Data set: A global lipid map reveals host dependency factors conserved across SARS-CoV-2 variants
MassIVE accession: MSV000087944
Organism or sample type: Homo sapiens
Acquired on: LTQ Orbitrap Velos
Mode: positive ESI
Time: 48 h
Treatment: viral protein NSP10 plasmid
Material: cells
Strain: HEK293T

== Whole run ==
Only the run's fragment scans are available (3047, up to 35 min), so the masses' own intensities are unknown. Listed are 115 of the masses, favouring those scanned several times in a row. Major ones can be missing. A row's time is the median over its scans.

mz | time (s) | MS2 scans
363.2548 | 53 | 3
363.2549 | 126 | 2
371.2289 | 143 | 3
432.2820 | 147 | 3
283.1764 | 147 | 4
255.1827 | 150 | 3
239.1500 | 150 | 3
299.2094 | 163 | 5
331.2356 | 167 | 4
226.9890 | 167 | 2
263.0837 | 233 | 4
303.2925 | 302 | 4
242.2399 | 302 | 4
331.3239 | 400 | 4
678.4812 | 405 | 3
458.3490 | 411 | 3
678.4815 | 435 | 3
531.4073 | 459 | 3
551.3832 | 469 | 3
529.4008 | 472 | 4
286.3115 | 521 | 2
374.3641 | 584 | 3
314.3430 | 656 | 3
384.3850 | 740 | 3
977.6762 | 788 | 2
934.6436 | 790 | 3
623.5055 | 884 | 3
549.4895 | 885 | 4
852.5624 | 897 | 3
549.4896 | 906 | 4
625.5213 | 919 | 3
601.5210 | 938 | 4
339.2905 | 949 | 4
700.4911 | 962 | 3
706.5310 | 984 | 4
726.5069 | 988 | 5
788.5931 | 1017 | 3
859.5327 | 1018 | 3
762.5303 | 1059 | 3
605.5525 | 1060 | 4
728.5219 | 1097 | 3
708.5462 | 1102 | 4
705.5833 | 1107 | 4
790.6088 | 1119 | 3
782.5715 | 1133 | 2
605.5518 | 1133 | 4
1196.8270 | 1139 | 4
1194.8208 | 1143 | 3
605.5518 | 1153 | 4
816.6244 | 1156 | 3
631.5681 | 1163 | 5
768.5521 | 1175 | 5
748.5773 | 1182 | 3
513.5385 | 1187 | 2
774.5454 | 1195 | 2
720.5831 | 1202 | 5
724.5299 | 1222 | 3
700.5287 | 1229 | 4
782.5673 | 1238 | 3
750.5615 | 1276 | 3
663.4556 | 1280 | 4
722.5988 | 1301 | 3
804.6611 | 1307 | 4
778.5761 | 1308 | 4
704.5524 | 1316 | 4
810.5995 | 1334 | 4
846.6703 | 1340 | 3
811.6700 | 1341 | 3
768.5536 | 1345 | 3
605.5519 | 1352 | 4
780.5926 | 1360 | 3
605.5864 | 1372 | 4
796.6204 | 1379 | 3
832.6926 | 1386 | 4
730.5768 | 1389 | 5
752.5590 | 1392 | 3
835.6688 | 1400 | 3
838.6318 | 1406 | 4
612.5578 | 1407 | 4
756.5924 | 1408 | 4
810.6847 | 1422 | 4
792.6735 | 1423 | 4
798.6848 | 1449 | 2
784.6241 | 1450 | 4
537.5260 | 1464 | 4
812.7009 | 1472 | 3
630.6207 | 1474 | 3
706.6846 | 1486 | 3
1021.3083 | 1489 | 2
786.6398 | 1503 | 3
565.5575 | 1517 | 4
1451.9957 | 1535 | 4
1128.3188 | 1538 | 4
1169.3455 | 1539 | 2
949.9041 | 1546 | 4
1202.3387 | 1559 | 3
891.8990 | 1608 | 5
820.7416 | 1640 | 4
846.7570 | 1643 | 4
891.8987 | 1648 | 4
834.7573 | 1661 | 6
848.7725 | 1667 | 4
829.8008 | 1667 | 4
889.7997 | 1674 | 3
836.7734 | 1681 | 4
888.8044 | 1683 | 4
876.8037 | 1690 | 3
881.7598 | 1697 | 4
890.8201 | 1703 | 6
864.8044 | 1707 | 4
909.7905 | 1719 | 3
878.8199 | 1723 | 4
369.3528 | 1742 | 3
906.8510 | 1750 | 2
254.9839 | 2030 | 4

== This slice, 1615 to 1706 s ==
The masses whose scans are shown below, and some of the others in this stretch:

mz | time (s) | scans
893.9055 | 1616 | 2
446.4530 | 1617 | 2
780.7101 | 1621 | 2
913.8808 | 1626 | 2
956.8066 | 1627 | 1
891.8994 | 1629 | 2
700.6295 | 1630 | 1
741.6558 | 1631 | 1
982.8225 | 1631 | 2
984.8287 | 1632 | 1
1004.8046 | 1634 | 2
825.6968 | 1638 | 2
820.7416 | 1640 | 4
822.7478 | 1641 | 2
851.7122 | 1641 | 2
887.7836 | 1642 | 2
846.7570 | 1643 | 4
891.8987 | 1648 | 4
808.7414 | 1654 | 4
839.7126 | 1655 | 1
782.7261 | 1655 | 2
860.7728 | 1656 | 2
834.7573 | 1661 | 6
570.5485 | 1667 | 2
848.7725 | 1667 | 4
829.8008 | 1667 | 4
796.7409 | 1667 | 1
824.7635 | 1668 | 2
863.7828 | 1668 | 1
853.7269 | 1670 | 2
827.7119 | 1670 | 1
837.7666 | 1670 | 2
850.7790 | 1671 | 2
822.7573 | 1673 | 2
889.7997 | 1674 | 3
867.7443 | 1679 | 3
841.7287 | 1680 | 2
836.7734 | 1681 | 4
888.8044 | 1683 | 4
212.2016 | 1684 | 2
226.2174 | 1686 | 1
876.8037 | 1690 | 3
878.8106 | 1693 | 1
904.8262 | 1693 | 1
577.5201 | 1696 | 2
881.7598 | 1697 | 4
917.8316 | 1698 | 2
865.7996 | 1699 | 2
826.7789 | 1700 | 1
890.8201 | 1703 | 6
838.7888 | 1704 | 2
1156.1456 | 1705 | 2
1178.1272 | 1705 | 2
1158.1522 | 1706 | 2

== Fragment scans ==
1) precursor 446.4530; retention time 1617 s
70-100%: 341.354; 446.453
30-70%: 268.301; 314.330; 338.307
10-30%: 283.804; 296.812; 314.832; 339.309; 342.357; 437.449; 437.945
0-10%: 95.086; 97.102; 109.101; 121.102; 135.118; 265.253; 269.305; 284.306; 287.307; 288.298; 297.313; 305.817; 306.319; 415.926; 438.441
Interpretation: By mass alone: 135.118 C10H15+, 109.101 C8H13+, 97.102 C7H13+, 95.086 C7H11+.

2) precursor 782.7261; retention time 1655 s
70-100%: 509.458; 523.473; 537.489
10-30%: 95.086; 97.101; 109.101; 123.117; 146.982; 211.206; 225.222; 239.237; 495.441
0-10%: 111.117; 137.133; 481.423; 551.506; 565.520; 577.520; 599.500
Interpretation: Lipid: TG 45:0 (C48H92O6, [M+NH4]+).
Peak assignments:
  95.086 C7H11+
  97.101 C7H13+
  109.101 C8H13+
  111.117 C8H15+
  123.117 C9H15+
  137.133 C10H17+
  211.206 C14H27O+
  225.222 C15H29O+
  239.237 C16H31O+
  495.441 C31H59O4+
  509.458 C32H61O4+
  523.473 C33H63O4+
  537.489 C34H65O4+
  551.506 C35H67O4+
  565.520 C36H69O4+

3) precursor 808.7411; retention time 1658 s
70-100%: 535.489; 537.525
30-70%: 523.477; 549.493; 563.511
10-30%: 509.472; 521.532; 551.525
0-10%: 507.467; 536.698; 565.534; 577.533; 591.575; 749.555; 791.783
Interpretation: triacylglycerol; TG 47:1; C50H94O6; [M+NH4]+. Only the total of carbons and double bonds is known.
Peak assignments:
  521.532 C35H69O2+
  537.525 C35H69O3+

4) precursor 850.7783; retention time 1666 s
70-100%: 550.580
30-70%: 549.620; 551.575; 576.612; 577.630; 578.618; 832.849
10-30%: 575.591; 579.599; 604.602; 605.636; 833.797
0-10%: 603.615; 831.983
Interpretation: Ion formula probably C53H102NO6+. What was isolated is the M+2 isotope of that ion.

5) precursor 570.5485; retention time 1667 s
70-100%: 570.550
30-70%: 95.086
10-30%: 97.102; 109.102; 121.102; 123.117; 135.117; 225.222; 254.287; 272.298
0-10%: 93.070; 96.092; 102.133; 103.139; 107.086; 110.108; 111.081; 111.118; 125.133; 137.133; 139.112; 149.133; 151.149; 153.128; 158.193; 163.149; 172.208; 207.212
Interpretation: By mass alone: 163.149 C12H19+, 153.128 C10H17O+, 151.149 C11H19+, 149.133 C11H17+, 137.133 C10H17+, 135.117 C10H15+, 125.133 C9H17+, 123.117 C9H15+, 121.102 C9H13+, 111.118 C8H15+, 111.081 C7H11O+, 109.102 C8H13+, 107.086 C8H11+, 97.102 C7H13+, 95.086 C7H11+, 93.070 C7H9+.

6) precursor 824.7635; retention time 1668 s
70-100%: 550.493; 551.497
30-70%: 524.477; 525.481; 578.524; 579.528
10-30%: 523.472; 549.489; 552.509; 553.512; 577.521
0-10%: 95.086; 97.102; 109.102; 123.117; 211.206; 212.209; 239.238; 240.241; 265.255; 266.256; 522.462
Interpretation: Ion formula probably C51H100NO6+. What was isolated is the M+2 isotope of that ion.

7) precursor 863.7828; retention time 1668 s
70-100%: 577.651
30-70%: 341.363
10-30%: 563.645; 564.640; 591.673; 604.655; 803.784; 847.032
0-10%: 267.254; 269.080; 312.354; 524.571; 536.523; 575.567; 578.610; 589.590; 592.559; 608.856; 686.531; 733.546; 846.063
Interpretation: Ion formula probably C53H103N2O6+. Another ion of the same compound would help confirm this.

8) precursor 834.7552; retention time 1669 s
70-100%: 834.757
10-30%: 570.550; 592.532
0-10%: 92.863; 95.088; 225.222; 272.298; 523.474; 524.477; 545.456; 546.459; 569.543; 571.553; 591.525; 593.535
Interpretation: Ion formula probably C52H100NO6+. A better scan would help confirm this. Confidence 0.73.
Peak assignments:
  225.222 C15H29O+
  523.474 C33H63O4+
  570.550 C35H72NO4+
  592.532 C37H70NO4+
  834.757 C52H100NO6+ precursor

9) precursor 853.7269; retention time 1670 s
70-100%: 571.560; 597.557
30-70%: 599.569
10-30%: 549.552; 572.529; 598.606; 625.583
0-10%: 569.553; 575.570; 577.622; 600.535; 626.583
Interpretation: Ion formula C53H98NaO6+; adduct and structure open. A better scan would help confirm this.

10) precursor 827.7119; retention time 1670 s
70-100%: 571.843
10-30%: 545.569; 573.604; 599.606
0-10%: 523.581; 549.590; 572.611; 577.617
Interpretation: Ion formula C51H96NaO6+; adduct and structure open. A better scan would help confirm this. Much of the strong signal is not assigned to this ion.

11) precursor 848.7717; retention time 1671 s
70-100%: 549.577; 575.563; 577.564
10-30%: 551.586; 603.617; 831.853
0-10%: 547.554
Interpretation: Ion formula probably C53H102NO6+. A better scan would help confirm this.

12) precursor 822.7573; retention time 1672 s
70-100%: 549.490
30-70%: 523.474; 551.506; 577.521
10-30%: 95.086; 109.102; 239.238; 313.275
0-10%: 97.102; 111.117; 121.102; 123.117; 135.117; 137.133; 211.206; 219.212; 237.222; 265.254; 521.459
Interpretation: triacylglycerol; TG 48:1; C51H96O6; [M+NH4]+. Sum composition; the individual chains are not resolved.
Peak assignments:
  95.086 C7H11+
  97.102 C7H13+
  109.102 C8H13+
  121.102 C9H13+
  123.117 C9H15+
  135.117 C10H15+
  137.133 C10H17+
  211.206 C14H27O+
  219.212 C16H27+
  237.222 C16H29O+
  239.238 C16H31O+
  265.254 C18H33O+
  313.275 C19H37O3+
  521.459 C33H61O4+
  523.474 C33H63O4+
  549.490 C35H65O4+
  551.506 C35H67O4+
  577.521 C37H69O4+

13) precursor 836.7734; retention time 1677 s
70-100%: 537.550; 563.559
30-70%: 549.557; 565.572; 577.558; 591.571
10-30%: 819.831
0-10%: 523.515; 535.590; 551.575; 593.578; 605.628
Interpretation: Ion formula C52H102NO6+; adduct and structure open. A better scan would help confirm this.

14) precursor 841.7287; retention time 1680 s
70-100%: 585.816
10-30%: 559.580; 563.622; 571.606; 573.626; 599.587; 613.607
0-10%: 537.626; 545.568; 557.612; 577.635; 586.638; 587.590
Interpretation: Ion formula C52H98NaO6+; adduct and structure open. A better scan would help confirm this.

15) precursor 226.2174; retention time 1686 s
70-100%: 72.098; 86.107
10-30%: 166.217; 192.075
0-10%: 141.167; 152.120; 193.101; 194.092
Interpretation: Ion formula probably C14H28NO+. A better scan would help confirm this. Much of the strong signal is not assigned to this ion.

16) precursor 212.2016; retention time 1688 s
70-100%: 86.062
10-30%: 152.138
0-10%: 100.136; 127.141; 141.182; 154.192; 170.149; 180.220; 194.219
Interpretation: Ion formula probably C13H26NO+. Much of the strong signal is not assigned to this ion.

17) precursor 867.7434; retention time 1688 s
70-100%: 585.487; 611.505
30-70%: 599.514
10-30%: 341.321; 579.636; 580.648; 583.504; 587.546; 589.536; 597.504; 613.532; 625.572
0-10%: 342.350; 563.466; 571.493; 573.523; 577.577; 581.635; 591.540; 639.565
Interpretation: Ion formula probably C54H100NaO6+.
Peak assignments:
  341.321 C25H41+
  563.466 C33H64NaO5+
  573.523 C36H70NaO3+
  585.487 C36H66NaO4+
  589.536 C40H70NaO+
  611.505 C38H68NaO4+

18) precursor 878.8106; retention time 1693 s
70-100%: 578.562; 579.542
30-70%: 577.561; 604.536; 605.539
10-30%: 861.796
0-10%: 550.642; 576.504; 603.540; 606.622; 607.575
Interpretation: Ion formula probably C55H106NO6+. What was isolated is the M+2 isotope of that ion.

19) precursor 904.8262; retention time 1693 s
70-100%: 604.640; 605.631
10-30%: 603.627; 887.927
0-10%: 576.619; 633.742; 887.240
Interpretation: Ion formula C57H108NO6+; adduct and structure open. What was isolated is the M+2 isotope of that ion.

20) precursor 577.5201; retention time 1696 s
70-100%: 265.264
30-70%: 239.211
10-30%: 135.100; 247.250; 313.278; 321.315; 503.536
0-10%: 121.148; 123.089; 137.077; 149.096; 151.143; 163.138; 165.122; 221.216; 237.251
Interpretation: Ion formula C37H69O4+; adduct and structure open. A better scan would help confirm this. Much of the strong signal is not assigned to this ion.

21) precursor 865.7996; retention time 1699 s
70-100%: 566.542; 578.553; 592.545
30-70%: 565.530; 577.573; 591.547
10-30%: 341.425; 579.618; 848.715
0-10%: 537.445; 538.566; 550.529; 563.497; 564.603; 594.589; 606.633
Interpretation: Ion formula probably C53H105N2O6+. A better scan would help confirm this. Confidence 0.77.
Peak assignments:
  565.530 C35H69N2O3+
  578.553 C37H72NO3+
  591.547 C37H71N2O3+

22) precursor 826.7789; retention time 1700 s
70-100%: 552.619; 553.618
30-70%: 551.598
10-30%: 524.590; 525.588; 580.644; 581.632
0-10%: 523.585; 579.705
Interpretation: Ion formula probably C51H102NO6+. What was isolated is the M+2 isotope of that ion.

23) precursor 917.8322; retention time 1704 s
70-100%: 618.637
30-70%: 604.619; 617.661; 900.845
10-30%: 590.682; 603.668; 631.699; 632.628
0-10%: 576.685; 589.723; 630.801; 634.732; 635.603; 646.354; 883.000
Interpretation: Ion formula probably C57H109N2O6+. Another ion of the same compound would help confirm this.

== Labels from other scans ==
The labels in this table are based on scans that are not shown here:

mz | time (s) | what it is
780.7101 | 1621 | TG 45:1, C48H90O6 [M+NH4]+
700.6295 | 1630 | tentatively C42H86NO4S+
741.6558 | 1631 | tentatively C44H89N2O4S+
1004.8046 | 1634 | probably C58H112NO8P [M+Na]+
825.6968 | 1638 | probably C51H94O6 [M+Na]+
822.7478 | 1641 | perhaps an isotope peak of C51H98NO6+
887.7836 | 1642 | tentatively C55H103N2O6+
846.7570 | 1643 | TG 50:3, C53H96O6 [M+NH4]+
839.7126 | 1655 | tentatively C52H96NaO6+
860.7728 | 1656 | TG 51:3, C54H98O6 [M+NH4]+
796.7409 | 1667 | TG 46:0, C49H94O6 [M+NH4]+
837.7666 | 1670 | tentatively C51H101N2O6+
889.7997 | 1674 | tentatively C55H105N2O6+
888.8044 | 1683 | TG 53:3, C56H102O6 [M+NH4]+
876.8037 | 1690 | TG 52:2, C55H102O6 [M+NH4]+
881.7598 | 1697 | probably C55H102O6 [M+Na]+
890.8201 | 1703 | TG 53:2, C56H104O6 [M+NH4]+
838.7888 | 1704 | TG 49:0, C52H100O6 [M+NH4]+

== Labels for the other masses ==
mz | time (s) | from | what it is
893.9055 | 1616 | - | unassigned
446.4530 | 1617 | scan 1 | unassigned
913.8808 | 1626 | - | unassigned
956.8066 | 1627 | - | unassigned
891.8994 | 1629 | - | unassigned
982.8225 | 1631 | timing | probably [M+H]+ of the molecule that gives 1004.8046 (C58H112NO8P)
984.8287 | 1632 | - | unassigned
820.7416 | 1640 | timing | probably [M+NH4]+ of the molecule that gives 825.6968 (C51H94O6)
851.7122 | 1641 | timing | probably [M+Na]+ of the molecule that gives 846.7570 (TG 50:3)
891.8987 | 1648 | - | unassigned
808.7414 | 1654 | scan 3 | TG 47:1, C50H94O6 [M+NH4]+
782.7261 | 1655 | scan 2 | TG 45:0, C48H92O6 [M+NH4]+
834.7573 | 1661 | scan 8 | tentatively C52H100NO6+
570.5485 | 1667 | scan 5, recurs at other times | unassigned (perhaps background, or a peak's tail)
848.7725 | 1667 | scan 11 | tentatively C53H102NO6+
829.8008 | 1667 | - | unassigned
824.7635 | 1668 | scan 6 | perhaps an isotope peak of C51H100NO6+
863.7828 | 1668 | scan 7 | tentatively C53H103N2O6+
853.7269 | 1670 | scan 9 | probably C53H98NaO6+
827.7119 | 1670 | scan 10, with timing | probably [M+Na]+ of the molecule that gives 822.7573 (TG 48:1)
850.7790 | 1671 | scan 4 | perhaps an isotope peak of C53H102NO6+
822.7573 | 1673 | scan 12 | TG 48:1, C51H96O6 [M+NH4]+
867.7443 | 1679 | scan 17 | tentatively C54H100NaO6+
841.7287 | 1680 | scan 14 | probably C52H98NaO6+
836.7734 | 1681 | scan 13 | probably C52H102NO6+
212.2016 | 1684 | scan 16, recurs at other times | tentatively C13H26NO+ (the spectrum may be mixed) (perhaps background, or a peak's tail)
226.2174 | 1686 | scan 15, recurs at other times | tentatively C14H28NO+ (the spectrum may be mixed) (perhaps background, or a peak's tail)
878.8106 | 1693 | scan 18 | perhaps an isotope peak of C55H106NO6+
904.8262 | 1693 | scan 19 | perhaps an isotope peak of C57H108NO6+
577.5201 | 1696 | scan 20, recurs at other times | probably C37H69O4+ (the spectrum may be mixed) (perhaps background, or a peak's tail)
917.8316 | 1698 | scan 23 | tentatively C57H109N2O6+
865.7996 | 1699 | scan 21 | tentatively C53H105N2O6+
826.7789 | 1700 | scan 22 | perhaps an isotope peak of C51H102NO6+
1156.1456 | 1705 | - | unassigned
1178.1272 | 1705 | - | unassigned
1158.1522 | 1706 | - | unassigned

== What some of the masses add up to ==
- At 1634 s, 2 masses probably come from one molecule, C58H112NO8P: 1004.8046 [M+Na]+ and 982.8225 [M+H]+.
- At 1638 s, 2 masses probably come from one molecule, C51H94O6: 825.6968 [M+Na]+ and 820.7416 [M+NH4]+.
- At 1643 s, 2 masses probably come from one molecule, TG 50:3 (C53H96O6): 846.7570 [M+NH4]+ and 851.7122 [M+Na]+.
- At 1673 s, 2 masses probably come from one molecule, TG 48:1 (C51H96O6): 822.7573 [M+NH4]+ and 827.7119 [M+Na]+.